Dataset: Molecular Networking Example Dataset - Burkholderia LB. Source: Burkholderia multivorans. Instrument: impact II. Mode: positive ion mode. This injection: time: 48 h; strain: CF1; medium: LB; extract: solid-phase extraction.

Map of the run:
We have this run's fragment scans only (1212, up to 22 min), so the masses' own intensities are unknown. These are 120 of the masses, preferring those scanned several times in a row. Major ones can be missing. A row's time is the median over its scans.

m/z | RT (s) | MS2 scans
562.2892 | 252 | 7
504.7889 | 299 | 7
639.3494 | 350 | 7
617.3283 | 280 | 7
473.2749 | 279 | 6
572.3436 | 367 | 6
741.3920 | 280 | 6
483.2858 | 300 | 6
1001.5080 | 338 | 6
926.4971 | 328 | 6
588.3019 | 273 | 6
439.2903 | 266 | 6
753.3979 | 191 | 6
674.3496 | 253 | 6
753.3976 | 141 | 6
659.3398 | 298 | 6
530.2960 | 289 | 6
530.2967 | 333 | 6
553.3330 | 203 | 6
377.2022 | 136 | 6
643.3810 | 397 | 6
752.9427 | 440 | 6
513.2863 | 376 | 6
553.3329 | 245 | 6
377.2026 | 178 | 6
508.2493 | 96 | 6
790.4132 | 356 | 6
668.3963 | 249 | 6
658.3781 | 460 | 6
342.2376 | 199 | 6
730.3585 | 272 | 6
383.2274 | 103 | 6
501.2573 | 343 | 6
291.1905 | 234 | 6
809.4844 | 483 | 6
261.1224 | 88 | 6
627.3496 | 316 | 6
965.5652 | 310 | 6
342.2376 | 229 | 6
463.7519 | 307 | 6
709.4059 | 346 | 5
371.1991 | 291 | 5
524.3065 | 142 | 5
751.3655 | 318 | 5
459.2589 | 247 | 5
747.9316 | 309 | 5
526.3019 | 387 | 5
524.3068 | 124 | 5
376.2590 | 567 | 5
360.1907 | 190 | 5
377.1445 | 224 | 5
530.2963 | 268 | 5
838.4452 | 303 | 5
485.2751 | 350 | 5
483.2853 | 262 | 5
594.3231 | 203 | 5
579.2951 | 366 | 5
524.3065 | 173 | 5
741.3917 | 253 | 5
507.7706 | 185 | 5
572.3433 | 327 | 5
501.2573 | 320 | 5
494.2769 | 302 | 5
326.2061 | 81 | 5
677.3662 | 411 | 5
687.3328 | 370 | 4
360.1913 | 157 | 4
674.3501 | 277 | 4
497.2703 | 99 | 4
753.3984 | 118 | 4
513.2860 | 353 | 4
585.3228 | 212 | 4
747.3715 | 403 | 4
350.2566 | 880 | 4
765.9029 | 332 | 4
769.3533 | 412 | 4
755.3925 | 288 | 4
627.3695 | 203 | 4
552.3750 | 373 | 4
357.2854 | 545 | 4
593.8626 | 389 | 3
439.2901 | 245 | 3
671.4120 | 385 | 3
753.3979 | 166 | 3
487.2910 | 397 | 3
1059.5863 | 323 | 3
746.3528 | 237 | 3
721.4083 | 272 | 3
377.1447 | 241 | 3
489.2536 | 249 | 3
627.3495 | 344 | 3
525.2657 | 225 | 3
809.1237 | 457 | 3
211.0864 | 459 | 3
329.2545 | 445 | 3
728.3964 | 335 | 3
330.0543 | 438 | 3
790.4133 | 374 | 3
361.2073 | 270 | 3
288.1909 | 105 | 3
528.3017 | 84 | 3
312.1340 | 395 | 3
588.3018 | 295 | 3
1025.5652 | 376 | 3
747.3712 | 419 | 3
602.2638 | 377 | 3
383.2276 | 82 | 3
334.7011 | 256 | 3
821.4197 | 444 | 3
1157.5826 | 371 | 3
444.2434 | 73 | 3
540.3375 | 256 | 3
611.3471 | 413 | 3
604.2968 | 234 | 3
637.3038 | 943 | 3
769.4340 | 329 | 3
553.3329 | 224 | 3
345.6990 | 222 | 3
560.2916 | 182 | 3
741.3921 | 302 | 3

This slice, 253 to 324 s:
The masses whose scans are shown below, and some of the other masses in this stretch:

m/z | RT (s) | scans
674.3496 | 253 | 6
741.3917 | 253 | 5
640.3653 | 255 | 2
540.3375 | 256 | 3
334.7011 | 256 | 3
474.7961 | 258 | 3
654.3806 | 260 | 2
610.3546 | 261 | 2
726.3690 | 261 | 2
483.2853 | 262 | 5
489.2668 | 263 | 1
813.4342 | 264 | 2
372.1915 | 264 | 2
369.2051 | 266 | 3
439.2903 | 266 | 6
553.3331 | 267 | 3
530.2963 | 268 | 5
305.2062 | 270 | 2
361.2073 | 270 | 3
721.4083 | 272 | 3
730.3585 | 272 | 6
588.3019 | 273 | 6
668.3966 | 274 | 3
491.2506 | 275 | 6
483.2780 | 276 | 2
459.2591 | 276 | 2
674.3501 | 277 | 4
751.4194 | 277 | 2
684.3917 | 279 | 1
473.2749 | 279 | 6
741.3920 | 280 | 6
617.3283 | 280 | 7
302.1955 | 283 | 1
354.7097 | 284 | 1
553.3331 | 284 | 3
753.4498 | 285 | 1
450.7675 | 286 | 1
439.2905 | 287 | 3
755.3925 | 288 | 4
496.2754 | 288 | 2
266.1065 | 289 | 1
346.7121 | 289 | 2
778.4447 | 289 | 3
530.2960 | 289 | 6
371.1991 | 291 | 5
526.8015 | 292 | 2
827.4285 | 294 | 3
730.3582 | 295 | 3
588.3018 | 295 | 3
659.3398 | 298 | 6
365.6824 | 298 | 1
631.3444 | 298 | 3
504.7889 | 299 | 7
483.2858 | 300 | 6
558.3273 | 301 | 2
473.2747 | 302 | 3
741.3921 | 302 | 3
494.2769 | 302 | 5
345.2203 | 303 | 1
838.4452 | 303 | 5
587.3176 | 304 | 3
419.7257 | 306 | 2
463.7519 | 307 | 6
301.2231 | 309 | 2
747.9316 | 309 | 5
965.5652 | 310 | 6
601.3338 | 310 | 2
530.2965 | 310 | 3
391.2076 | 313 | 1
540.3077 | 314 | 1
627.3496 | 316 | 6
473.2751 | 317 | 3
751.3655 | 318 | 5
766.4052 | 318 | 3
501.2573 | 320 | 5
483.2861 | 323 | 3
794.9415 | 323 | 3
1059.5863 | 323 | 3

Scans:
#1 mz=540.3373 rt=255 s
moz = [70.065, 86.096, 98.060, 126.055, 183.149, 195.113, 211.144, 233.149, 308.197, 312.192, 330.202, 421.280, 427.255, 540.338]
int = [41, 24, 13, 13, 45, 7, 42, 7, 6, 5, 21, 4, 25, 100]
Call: Tentatively CCC(C)C(N)C(=O)N1CCCC1C(=O)N1CCCC1C(=O)NC(CC(C)C)C(=O)NC(C(=O)O)C(C)O or a related isomer (C26H45N5O7, [M+H]+). Likely class: Polypeptides.
Peak assignments:
m/z 540.338 precursor
m/z 421.280 C22H37N4O4+
m/z 312.192 C15H26N3O4+
m/z 308.197 C16H26N3O3+
m/z 233.149 C10H21N2O4+
m/z 211.144 C11H19N2O2+
m/z 195.113 C10H15N2O2+
m/z 183.149 C10H19N2O+
m/z 126.055 C6H8NO2+
m/z 98.060 C5H8NO+
m/z 86.096 C5H12N+
m/z 70.065 C4H8N+
Ranked candidates for C26H45N5O7 [M+H]+:
0.28 CCC(C)C(N)C(=O)N1CCCC1C(=O)N1CCCC1C(=O)NC(CC(C)C)C(=O)NC(C(=O)O)C(C)O
0.03 CCC(C)C(N)C(=O)N1CCCC1C(=O)N1CCCC1C(=O)NC(C(=O)NC(C(=O)O)C(C)O)C(C)CC (in silico)
0.03 CC(C)CC(N)C(=O)N1CCCC1C(=O)N1CCCC1C(=O)NC(CC(C)C)C(=O)NC(C(=O)O)C(C)O (in silico)
0.66 not listed

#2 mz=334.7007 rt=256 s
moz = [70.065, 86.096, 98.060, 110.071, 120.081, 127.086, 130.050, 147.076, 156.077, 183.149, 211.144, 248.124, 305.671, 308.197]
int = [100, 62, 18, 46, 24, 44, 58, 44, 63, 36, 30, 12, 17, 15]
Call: Low-mass fragments fit 120.081 C8H10N+, 86.096 C5H12N+, 70.065 C4H8N+. No confident formula. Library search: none.

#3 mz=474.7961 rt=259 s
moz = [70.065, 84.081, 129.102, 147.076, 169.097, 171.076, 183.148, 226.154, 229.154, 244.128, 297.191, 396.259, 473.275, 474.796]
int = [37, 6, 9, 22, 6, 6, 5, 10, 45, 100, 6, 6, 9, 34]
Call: Low-mass fragments fit 84.081 C5H10N+, 70.065 C4H8N+. No confident formula. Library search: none.

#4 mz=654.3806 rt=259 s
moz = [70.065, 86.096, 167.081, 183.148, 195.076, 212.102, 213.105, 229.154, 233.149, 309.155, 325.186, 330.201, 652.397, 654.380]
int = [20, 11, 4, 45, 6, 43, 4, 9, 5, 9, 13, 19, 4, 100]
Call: Tentatively CCC(C)C(NC(=O)C(N)CC(N)=O)C(=O)N1CCCC1C(=O)N1CCCC1C(=O)NC(CC(C)C)C(=O)NC(C(=O)O)C(C)O or a related isomer (C30H51N7O9, [M+H]+).
Peak assignments:
m/z 654.380 precursor
m/z 229.154 C11H21N2O3+
m/z 212.102 C9H14N3O3+
m/z 195.076 C9H11N2O3+
m/z 183.148 C10H19N2O+
m/z 167.081 C8H11N2O2+
m/z 86.096 C5H12N+
m/z 70.065 C4H8N+

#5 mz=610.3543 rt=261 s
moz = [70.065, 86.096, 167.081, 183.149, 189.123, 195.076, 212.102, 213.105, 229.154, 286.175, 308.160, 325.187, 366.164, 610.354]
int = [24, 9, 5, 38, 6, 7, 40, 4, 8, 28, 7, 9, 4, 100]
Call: Tentatively CCC(C)C(N)C(=O)N1CCCC1C(=O)NC(CC(N)=O)C(=O)N1CCCC1C(=O)NC(C(=O)NCC(=O)O)C(C)CC or a related isomer (C28H47N7O8, [M+H]+).
Peak assignments:
m/z 610.354 precursor
m/z 229.154 C11H21N2O3+
m/z 212.102 C9H14N3O3+
m/z 195.076 C9H11N2O3+
m/z 189.123 C8H17N2O3+
m/z 183.149 C10H19N2O+
m/z 167.081 C8H11N2O2+
m/z 86.096 C5H12N+
m/z 70.065 C4H8N+

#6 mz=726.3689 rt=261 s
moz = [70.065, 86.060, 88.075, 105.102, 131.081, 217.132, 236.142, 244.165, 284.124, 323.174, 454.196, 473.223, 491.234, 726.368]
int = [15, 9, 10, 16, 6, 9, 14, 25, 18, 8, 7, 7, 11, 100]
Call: Low-mass fragments fit 105.102 C4H13N2O+, 88.075 C4H10NO+, 86.060 C4H8NO+, 70.065 C4H8N+. No confident formula. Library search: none.

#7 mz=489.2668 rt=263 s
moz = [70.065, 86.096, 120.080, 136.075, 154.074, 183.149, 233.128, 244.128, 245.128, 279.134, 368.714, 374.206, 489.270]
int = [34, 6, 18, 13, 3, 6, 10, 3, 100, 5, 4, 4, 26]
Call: Tentatively CC(C)CC(N)C(=O)N1CCCC1C(=O)NC(Cc1ccc(O)cc1)C(=O)N1CCCC1C(=O)O or a related isomer (C25H36N4O6, [M+H]+).
Peak assignments:
m/z 489.270 precursor
m/z 279.134 C14H19N2O4+
m/z 245.128 C14H17N2O2+
m/z 233.128 C13H17N2O2+
m/z 183.149 C10H19N2O+
m/z 136.075 C8H10NO+
m/z 120.080 C8H10N+
m/z 86.096 C5H12N+
m/z 70.065 C4H8N+
Ranked candidates for C25H36N4O6 [M+H]+:
0.20 CC(C)CC(N)C(=O)N1CCCC1C(=O)NC(Cc1ccc(O)cc1)C(=O)N1CCCC1C(=O)O
0.03 CCC(C)C(N)C(=O)N1CCCC1C(=O)NC(Cc1ccc(O)cc1)C(=O)N1CCCC1C(=O)O (in silico)
0.77 not listed

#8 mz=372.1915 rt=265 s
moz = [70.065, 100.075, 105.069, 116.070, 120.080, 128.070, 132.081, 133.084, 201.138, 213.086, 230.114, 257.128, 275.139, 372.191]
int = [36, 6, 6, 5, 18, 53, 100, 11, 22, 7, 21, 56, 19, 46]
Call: Ion C20H26N3O4+, likely [M+H]+ of C20H25N3O4; structure open. Likely class: Carboxylic acids and derivatives.
Peak assignments:
m/z 372.191 precursor
m/z 275.139 C15H19N2O3+ (loss of C5H7NO)
m/z 257.128 C15H17N2O2+
m/z 230.114 C9H16N3O4+
m/z 213.086 C9H13N2O4+
m/z 201.138 C13H17N2+
m/z 132.081 C9H10N+
m/z 128.070 C6H10NO2+
m/z 120.080 C8H10N+
m/z 116.070 C5H10NO2+
m/z 105.069 C8H9+
m/z 100.075 C5H10NO+
m/z 70.065 C4H8N+

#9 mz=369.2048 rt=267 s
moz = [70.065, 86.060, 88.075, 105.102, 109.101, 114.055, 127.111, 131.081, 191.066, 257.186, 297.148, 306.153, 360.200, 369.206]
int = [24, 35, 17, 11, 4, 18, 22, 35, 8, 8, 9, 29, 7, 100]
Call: Low-mass fragments fit 105.102 C4H13N2O+, 88.075 C4H10NO+, 86.060 C4H8NO+, 70.065 C4H8N+. No confident formula. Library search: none.

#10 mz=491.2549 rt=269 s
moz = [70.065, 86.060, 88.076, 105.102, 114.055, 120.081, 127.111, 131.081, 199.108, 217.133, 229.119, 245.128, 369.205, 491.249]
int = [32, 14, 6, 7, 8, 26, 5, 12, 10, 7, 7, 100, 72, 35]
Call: Best ion formula, uncertain: C28H33N4O4+. The selected precursor is its M+2 isotope peak.

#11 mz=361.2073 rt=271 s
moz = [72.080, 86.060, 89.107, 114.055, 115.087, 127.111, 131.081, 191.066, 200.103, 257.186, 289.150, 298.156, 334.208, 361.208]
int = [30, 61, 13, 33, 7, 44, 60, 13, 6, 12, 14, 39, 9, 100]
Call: Low-mass fragments fit 115.087 C5H11N2O+, 89.107 C4H13N2+, 86.060 C4H8NO+, 72.080 C4H10N+. No confident formula. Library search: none.

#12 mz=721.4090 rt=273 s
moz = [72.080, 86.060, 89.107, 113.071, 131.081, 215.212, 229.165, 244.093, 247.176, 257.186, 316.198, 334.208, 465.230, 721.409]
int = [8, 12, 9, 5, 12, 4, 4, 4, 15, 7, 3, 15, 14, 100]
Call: Best ion formula, uncertain: C30H57N8O12+.
Peak assignments:
m/z 721.409 precursor
m/z 257.186 C13H25N2O3+
m/z 247.176 C10H23N4O3+
m/z 229.165 C10H21N4O2+
m/z 215.212 C12H27N2O+
m/z 131.081 C5H11N2O2+
m/z 113.071 C5H9N2O+
m/z 89.107 C4H13N2+
m/z 86.060 C4H8NO+
m/z 72.080 C4H10N+

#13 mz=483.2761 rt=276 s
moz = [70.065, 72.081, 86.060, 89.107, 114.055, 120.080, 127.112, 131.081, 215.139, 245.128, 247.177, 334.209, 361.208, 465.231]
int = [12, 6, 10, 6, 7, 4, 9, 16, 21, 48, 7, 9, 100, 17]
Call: Low-mass fragments fit 114.055 C5H8NO2+, 89.107 C4H13N2+, 86.060 C4H8NO+, 72.081 C4H10N+, 70.065 C4H8N+. No confident formula. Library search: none.

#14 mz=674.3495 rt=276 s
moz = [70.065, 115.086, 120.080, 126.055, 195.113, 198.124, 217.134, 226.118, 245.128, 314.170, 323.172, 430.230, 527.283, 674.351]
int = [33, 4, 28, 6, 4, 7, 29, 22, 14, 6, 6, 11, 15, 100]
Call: Likely CC(C)C(NC(=O)C(CO)NC(=O)C(CCC(N)=O)NC(=O)C1CCCN1C(=O)C1CCCN1C(=O)C(N)Cc1ccccc1)C(=O)O or a close isomer (C32H47N7O9, [M+H]+).
Peak assignments:
m/z 674.351 precursor
m/z 245.128 C14H17N2O2+
m/z 226.118 C10H16N3O3+
m/z 217.134 C13H17N2O+
m/z 198.124 C9H16N3O2+
m/z 195.113 C10H15N2O2+
m/z 126.055 C6H8NO2+
m/z 120.080 C8H10N+
m/z 115.086 C5H11N2O+
m/z 70.065 C4H8N+

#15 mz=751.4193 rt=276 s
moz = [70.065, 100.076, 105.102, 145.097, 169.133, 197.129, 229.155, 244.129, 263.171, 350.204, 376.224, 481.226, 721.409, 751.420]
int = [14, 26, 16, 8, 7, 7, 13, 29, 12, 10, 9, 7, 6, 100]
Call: Losses from the precursor: CH2O to 721.409. Low-mass fragments fit 105.102 C4H13N2O+, 70.065 C4H8N+. No confident formula. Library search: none.

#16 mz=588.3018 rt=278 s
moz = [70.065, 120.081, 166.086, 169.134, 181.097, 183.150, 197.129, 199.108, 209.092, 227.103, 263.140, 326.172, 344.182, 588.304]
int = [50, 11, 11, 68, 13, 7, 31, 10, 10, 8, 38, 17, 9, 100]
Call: Tentatively CC(C)C(NC(=O)C1CCCN1)C(=O)NC(CCC(=O)O)C(=O)N1CCCC1C(=O)NC(Cc1ccccc1)C(=O)O or a related isomer (C29H41N5O8, [M+H]+).
Peak assignments:
m/z 588.304 precursor
m/z 227.103 C10H15N2O4+
m/z 209.092 C10H13N2O3+
m/z 199.108 C9H15N2O3+
m/z 197.129 C10H17N2O2+
m/z 183.150 C10H19N2O+
m/z 181.097 C9H13N2O2+
m/z 169.134 C9H17N2O+
m/z 166.086 C9H12NO2+
m/z 120.081 C8H10N+
m/z 70.065 C4H8N+

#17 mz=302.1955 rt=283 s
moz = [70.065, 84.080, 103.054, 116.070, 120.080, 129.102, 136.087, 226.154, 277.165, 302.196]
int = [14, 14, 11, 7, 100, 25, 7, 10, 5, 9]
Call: Low-mass fragments fit 116.070 C5H10NO2+, 84.080 C5H10N+, 70.065 C4H8N+. No confident formula. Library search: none.

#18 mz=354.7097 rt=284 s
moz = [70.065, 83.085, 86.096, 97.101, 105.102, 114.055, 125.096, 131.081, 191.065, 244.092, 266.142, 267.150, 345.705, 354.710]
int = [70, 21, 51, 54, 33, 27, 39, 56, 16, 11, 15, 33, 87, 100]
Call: Low-mass fragments fit 114.055 C5H8NO2+, 105.102 C4H13N2O+, 97.101 C7H13+, 86.096 C5H12N+, 83.085 C6H11+, 70.065 C4H8N+. No confident formula. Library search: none.

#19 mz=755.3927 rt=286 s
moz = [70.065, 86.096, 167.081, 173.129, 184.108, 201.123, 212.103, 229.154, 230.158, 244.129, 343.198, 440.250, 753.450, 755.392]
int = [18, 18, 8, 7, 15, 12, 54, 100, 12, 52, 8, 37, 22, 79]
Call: Ion C33H55N8O12+, likely [M+H]+ of C33H54N8O12; structure open. This scan alone may not settle the call.
Peak assignments:
m/z 755.392 precursor
m/z 229.154 C11H21N2O3+
m/z 212.103 C9H14N3O3+
m/z 201.123 C9H17N2O3+
m/z 184.108 C8H14N3O2+
m/z 173.129 C8H17N2O2+
m/z 167.081 C8H11N2O2+
m/z 86.096 C5H12N+
m/z 70.065 C4H8N+

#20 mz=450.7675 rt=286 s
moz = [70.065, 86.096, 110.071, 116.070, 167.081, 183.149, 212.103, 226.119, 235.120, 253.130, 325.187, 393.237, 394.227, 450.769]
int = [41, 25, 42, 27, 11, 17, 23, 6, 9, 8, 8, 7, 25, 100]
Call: Low-mass fragments fit 116.070 C5H10NO2+, 86.096 C5H12N+, 70.065 C4H8N+. No confident formula. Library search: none.

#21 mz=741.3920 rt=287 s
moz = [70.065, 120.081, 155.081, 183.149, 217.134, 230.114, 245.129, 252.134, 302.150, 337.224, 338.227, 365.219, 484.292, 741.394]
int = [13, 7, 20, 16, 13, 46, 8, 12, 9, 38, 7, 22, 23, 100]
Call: Ion C36H53N8O9+, likely [M+H]+ of C36H52N8O9; structure open.
Peak assignments:
m/z 741.394 precursor
m/z 302.150 C16H20N3O3+
m/z 252.134 C12H18N3O3+
m/z 217.134 C13H17N2O+
m/z 183.149 C10H19N2O+
m/z 155.081 C7H11N2O2+
m/z 120.081 C8H10N+
m/z 70.065 C4H8N+
Ranked candidates for C36H52N8O9 [M+H]+:
0.47 CCC(C)C(NC(=O)C1CCCN1C(=O)CNC(=O)C1CCCN1C(=O)C(N)Cc1ccccc1)C(=O)N1CCCC1C(=O)NC(CC(N)=O)C(=O)O
0.53 not listed

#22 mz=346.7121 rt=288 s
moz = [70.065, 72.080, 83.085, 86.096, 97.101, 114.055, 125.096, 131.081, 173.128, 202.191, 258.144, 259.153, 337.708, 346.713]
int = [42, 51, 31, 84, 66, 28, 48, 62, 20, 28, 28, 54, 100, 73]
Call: Low-mass fragments fit 97.101 C7H13+, 86.096 C5H12N+, 83.085 C6H11+, 72.080 C4H10N+, 70.065 C4H8N+. No confident formula. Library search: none.

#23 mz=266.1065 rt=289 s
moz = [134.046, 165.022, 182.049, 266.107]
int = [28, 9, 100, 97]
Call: Likely CSc1nc(NCC=C(C)CO)c2[nH]cnc2n1 (C11H15N5OS, [M+H]+). Likely class: Imidazopyrimidines.
Peak assignments:
m/z 266.107 precursor
m/z 182.049 C6H8N5S+ (piece *Nc1nc(SC)nc2nc[nH]c12)
m/z 165.022 C6H5N4S+ (piece *c1nc(SC)nc2nc[nH]c12)
m/z 134.046 C5H4N5+
Ranked candidates for C11H15N5OS [M+H]+:
0.72 CSc1nc(NCC=C(C)CO)c2[nH]cnc2n1
0.28 not listed

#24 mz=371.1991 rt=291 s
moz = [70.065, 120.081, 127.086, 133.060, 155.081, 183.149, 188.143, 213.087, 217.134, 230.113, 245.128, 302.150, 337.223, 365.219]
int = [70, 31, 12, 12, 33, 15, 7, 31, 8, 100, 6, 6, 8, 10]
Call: Low-mass fragments fit 70.065 C4H8N+. Candidate ion formulas, none certain: C18H31N2O4S+ 0.10. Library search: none.

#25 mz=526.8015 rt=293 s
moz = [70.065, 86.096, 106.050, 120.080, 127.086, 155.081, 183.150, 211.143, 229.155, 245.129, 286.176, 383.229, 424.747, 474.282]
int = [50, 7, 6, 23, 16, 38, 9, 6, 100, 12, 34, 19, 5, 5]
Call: Low-mass fragments fit 86.096 C5H12N+, 70.065 C4H8N+. No confident formula. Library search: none.

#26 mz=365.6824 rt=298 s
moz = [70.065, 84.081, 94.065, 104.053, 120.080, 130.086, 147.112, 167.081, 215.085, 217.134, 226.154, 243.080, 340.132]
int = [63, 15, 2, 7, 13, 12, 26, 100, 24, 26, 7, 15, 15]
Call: Low-mass fragments fit 84.081 C5H10N+, 70.065 C4H8N+. No confident formula. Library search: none.

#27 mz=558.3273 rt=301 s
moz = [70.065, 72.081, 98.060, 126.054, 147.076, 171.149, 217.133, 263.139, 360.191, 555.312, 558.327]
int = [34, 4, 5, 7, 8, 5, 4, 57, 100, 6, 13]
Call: Likely CC(C)C(N)C(=O)NC(C(=O)N1CCCC1C(=O)N1CCCC1C(=O)NC(Cc1ccccc1)C(=O)O)C(C)C or a close isomer (C29H43N5O6, [M+H]+). Likely class: Polypeptides.
Peak assignments:
m/z 558.327 precursor
m/z 360.191 C19H26N3O4+
m/z 263.139 C14H19N2O3+
m/z 217.133 C13H17N2O+
m/z 171.149 C9H19N2O+
m/z 147.076 C5H11N2O3+
m/z 126.054 C6H8NO2+
m/z 98.060 C5H8NO+
m/z 72.081 C4H10N+
m/z 70.065 C4H8N+

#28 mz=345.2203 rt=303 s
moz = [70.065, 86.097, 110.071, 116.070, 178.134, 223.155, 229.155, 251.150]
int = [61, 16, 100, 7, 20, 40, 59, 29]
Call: Low-mass fragments fit 116.070 C5H10NO2+, 86.097 C5H12N+, 70.065 C4H8N+. Candidate ion formulas, none certain: C17H33N2O3S+ 0.27. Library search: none.

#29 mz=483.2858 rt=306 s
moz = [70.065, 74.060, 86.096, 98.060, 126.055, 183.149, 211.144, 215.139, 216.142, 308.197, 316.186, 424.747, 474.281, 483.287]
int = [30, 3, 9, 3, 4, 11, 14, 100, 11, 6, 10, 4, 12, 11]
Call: Low-mass fragments fit 86.096 C5H12N+, 70.065 C4H8N+. No confident formula. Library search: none.

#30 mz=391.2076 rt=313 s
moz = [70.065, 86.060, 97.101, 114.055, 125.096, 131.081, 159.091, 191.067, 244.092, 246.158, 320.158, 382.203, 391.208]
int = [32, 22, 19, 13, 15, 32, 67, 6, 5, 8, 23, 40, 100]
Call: Low-mass fragments fit 114.055 C5H8NO2+, 97.101 C7H13+, 86.060 C4H8NO+, 70.065 C4H8N+. No confident formula. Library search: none.

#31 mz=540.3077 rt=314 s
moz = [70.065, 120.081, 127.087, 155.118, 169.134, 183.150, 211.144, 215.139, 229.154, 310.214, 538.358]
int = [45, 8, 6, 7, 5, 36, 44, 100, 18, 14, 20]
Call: Low-mass fragments fit 120.081 C8H10N+, 70.065 C4H8N+. No confident formula. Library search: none.

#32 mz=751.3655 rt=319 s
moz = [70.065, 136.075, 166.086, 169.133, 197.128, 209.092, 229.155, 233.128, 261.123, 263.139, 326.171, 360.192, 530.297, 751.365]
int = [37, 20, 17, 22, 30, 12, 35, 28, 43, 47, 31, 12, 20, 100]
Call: Tentatively CC(C)C(NC(=O)C1CCCN1C(=O)C(N)Cc1ccc(O)cc1)C(=O)NC(CCC(=O)O)C(=O)N1CCCC1C(=O)NC(Cc1ccccc1)C(=O)O or a related isomer (C38H50N6O10, [M+H]+).
Peak assignments:
m/z 751.365 precursor
m/z 326.171 C15H24N3O5+
m/z 263.139 C14H19N2O3+
m/z 261.123 C14H17N2O3+
m/z 233.128 C13H17N2O2+
m/z 229.155 C11H21N2O3+
m/z 209.092 C10H13N2O3+
m/z 197.128 C10H17N2O2+
m/z 169.133 C9H17N2O+
m/z 166.086 C9H12NO2+
m/z 136.075 C8H10NO+
m/z 70.065 C4H8N+

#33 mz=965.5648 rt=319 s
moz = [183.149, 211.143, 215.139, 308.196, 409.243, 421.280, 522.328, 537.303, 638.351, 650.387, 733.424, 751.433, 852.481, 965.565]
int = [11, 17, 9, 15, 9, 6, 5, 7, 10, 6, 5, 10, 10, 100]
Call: Tentatively CCC(C)C(N)C(=O)N1CCCC1C(=O)N1CCCC1C(=O)NC(CC(C)C)C(=O)NC(C(=O)NC(CCC(N)=O)C(=O)NC(C(=O)N1CCCC1C(=O)NC(C(=O)O)C(C)C)C(C)O)C(C)O or a related isomer (C45H76N10O13, [M+H]+). Likely class: Polypeptides.
Peak assignments:
m/z 965.565 precursor
m/z 215.139 C10H19N2O3+
m/z 211.143 C11H19N2O2+
m/z 183.149 C10H19N2O+

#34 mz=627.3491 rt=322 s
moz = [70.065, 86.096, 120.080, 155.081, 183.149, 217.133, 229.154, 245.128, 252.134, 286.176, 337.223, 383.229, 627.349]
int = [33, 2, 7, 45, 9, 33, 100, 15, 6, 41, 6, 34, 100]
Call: Likely Isoleucine, L-prolyl-phenylalanyl-prolylglycyl-prolyl-, CCC(C)C(NC(=O)C1CCCN1C(=O)CNC(=O)C1CCCN1C(=O)C(Cc1ccccc1)NC(=O)C1CCCN1)C(=O)O or a close isomer (C32H46N6O7, [M+H]+). Likely class: Polypeptides.
Peak assignments:
m/z 627.349 precursor
m/z 286.176 C13H24N3O4+
m/z 252.134 C12H18N3O3+
m/z 245.128 C14H17N2O2+
m/z 229.154 C11H21N2O3+
m/z 217.133 C13H17N2O+
m/z 183.149 C10H19N2O+
m/z 155.081 C7H11N2O2+
m/z 120.080 C8H10N+
m/z 70.065 C4H8N+

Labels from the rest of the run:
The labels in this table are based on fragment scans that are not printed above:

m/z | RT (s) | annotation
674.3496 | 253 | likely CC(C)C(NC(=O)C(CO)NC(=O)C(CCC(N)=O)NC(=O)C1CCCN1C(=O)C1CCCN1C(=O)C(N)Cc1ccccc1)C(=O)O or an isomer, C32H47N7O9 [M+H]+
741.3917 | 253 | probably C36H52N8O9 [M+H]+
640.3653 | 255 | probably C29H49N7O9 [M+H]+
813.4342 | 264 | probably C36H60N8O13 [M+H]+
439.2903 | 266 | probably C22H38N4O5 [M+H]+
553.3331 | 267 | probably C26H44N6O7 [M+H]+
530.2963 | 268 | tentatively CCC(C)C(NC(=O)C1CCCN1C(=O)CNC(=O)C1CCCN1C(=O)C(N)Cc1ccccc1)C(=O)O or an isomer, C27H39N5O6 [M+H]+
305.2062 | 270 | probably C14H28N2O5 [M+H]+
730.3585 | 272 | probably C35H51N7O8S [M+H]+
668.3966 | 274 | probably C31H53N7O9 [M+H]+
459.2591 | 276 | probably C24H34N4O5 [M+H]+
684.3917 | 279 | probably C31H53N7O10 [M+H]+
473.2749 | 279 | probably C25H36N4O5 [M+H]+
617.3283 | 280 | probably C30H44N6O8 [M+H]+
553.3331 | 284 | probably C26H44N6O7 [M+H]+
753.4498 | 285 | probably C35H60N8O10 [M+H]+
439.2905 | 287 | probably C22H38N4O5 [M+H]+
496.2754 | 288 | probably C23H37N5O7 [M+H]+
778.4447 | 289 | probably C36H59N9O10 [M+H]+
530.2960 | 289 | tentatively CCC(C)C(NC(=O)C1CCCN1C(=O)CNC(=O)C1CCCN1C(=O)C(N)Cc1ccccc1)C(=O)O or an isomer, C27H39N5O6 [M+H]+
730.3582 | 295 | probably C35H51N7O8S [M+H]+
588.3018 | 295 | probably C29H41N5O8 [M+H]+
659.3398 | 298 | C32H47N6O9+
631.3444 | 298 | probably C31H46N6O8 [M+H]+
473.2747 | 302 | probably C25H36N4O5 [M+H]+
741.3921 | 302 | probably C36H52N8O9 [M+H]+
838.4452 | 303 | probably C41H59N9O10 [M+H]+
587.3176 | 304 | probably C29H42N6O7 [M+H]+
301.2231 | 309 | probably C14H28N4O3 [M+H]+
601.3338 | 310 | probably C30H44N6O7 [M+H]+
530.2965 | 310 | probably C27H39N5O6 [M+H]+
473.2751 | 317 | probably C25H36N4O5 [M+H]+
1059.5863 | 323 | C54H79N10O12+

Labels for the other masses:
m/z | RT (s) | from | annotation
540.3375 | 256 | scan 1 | tentatively CCC(C)C(N)C(=O)N1CCCC1C(=O)N1CCCC1C(=O)NC(CC(C)C)C(=O)NC(C(=O)O)C(C)O or an isomer, C26H45N5O7 [M+H]+
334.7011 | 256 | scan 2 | unlabelled
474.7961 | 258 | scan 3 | unlabelled
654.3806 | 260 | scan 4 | tentatively CCC(C)C(NC(=O)C(N)CC(N)=O)C(=O)N1CCCC1C(=O)N1CCCC1C(=O)NC(CC(C)C)C(=O)NC(C(=O)O)C(C)O or an isomer, C30H51N7O9 [M+H]+
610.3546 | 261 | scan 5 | tentatively CCC(C)C(N)C(=O)N1CCCC1C(=O)NC(CC(N)=O)C(=O)N1CCCC1C(=O)NC(C(=O)NCC(=O)O)C(C)CC or an isomer, C28H47N7O8 [M+H]+
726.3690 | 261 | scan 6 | unlabelled
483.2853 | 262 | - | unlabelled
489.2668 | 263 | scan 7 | tentatively CC(C)CC(N)C(=O)N1CCCC1C(=O)NC(Cc1ccc(O)cc1)C(=O)N1CCCC1C(=O)O or an isomer, C25H36N4O6 [M+H]+
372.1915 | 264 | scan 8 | probably C20H25N3O4 [M+H]+
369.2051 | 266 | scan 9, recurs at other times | unlabelled (perhaps background, or a peak's tail)
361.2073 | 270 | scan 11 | unlabelled
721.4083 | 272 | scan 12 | tentatively C30H57N8O12+
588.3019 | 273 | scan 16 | tentatively CC(C)C(NC(=O)C1CCCN1)C(=O)NC(CCC(=O)O)C(=O)N1CCCC1C(=O)NC(Cc1ccccc1)C(=O)O or an isomer, C29H41N5O8 [M+H]+
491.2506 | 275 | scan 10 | perhaps an isotope peak of C28H33N4O4+
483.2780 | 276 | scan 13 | unlabelled
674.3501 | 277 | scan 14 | likely CC(C)C(NC(=O)C(CO)NC(=O)C(CCC(N)=O)NC(=O)C1CCCN1C(=O)C1CCCN1C(=O)C(N)Cc1ccccc1)C(=O)O or an isomer, C32H47N7O9 [M+H]+
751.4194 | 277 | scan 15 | unlabelled
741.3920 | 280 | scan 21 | probably C36H52N8O9 [M+H]+
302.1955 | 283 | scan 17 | unlabelled
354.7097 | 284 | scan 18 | unlabelled
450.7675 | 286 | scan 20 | unlabelled
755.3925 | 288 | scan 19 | probably C33H54N8O12 [M+H]+
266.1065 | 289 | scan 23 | likely CSc1nc(NCC=C(C)CO)c2[nH]cnc2n1, C11H15N5OS [M+H]+
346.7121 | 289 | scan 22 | unlabelled
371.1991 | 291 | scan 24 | unlabelled
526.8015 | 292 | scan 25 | unlabelled
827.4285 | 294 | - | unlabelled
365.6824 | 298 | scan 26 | unlabelled
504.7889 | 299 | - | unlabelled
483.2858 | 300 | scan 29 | unlabelled
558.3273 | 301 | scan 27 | likely CC(C)C(N)C(=O)NC(C(=O)N1CCCC1C(=O)N1CCCC1C(=O)NC(Cc1ccccc1)C(=O)O)C(C)C or an isomer, C29H43N5O6 [M+H]+
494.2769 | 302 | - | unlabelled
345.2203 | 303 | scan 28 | unlabelled
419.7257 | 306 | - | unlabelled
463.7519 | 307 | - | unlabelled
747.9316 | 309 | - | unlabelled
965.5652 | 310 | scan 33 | tentatively CCC(C)C(N)C(=O)N1CCCC1C(=O)N1CCCC1C(=O)NC(CC(C)C)C(=O)NC(C(=O)NC(CCC(N)=O)C(=O)NC(C(=O)N1CCCC1C(=O)NC(C(=O)O)C(C)C)C(C)O)C(C)O or an isomer, C45H76N10O13 [M+H]+
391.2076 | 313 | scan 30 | unlabelled
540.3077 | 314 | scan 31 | unlabelled
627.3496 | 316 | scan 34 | likely Isoleucine, L-prolyl-phenylalanyl-prolylglycyl-prolyl- or an isomer, C32H46N6O7 [M+H]+
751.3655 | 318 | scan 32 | tentatively CC(C)C(NC(=O)C1CCCN1C(=O)C(N)Cc1ccc(O)cc1)C(=O)NC(CCC(=O)O)C(=O)N1CCCC1C(=O)NC(Cc1ccccc1)C(=O)O or an isomer, C38H50N6O10 [M+H]+
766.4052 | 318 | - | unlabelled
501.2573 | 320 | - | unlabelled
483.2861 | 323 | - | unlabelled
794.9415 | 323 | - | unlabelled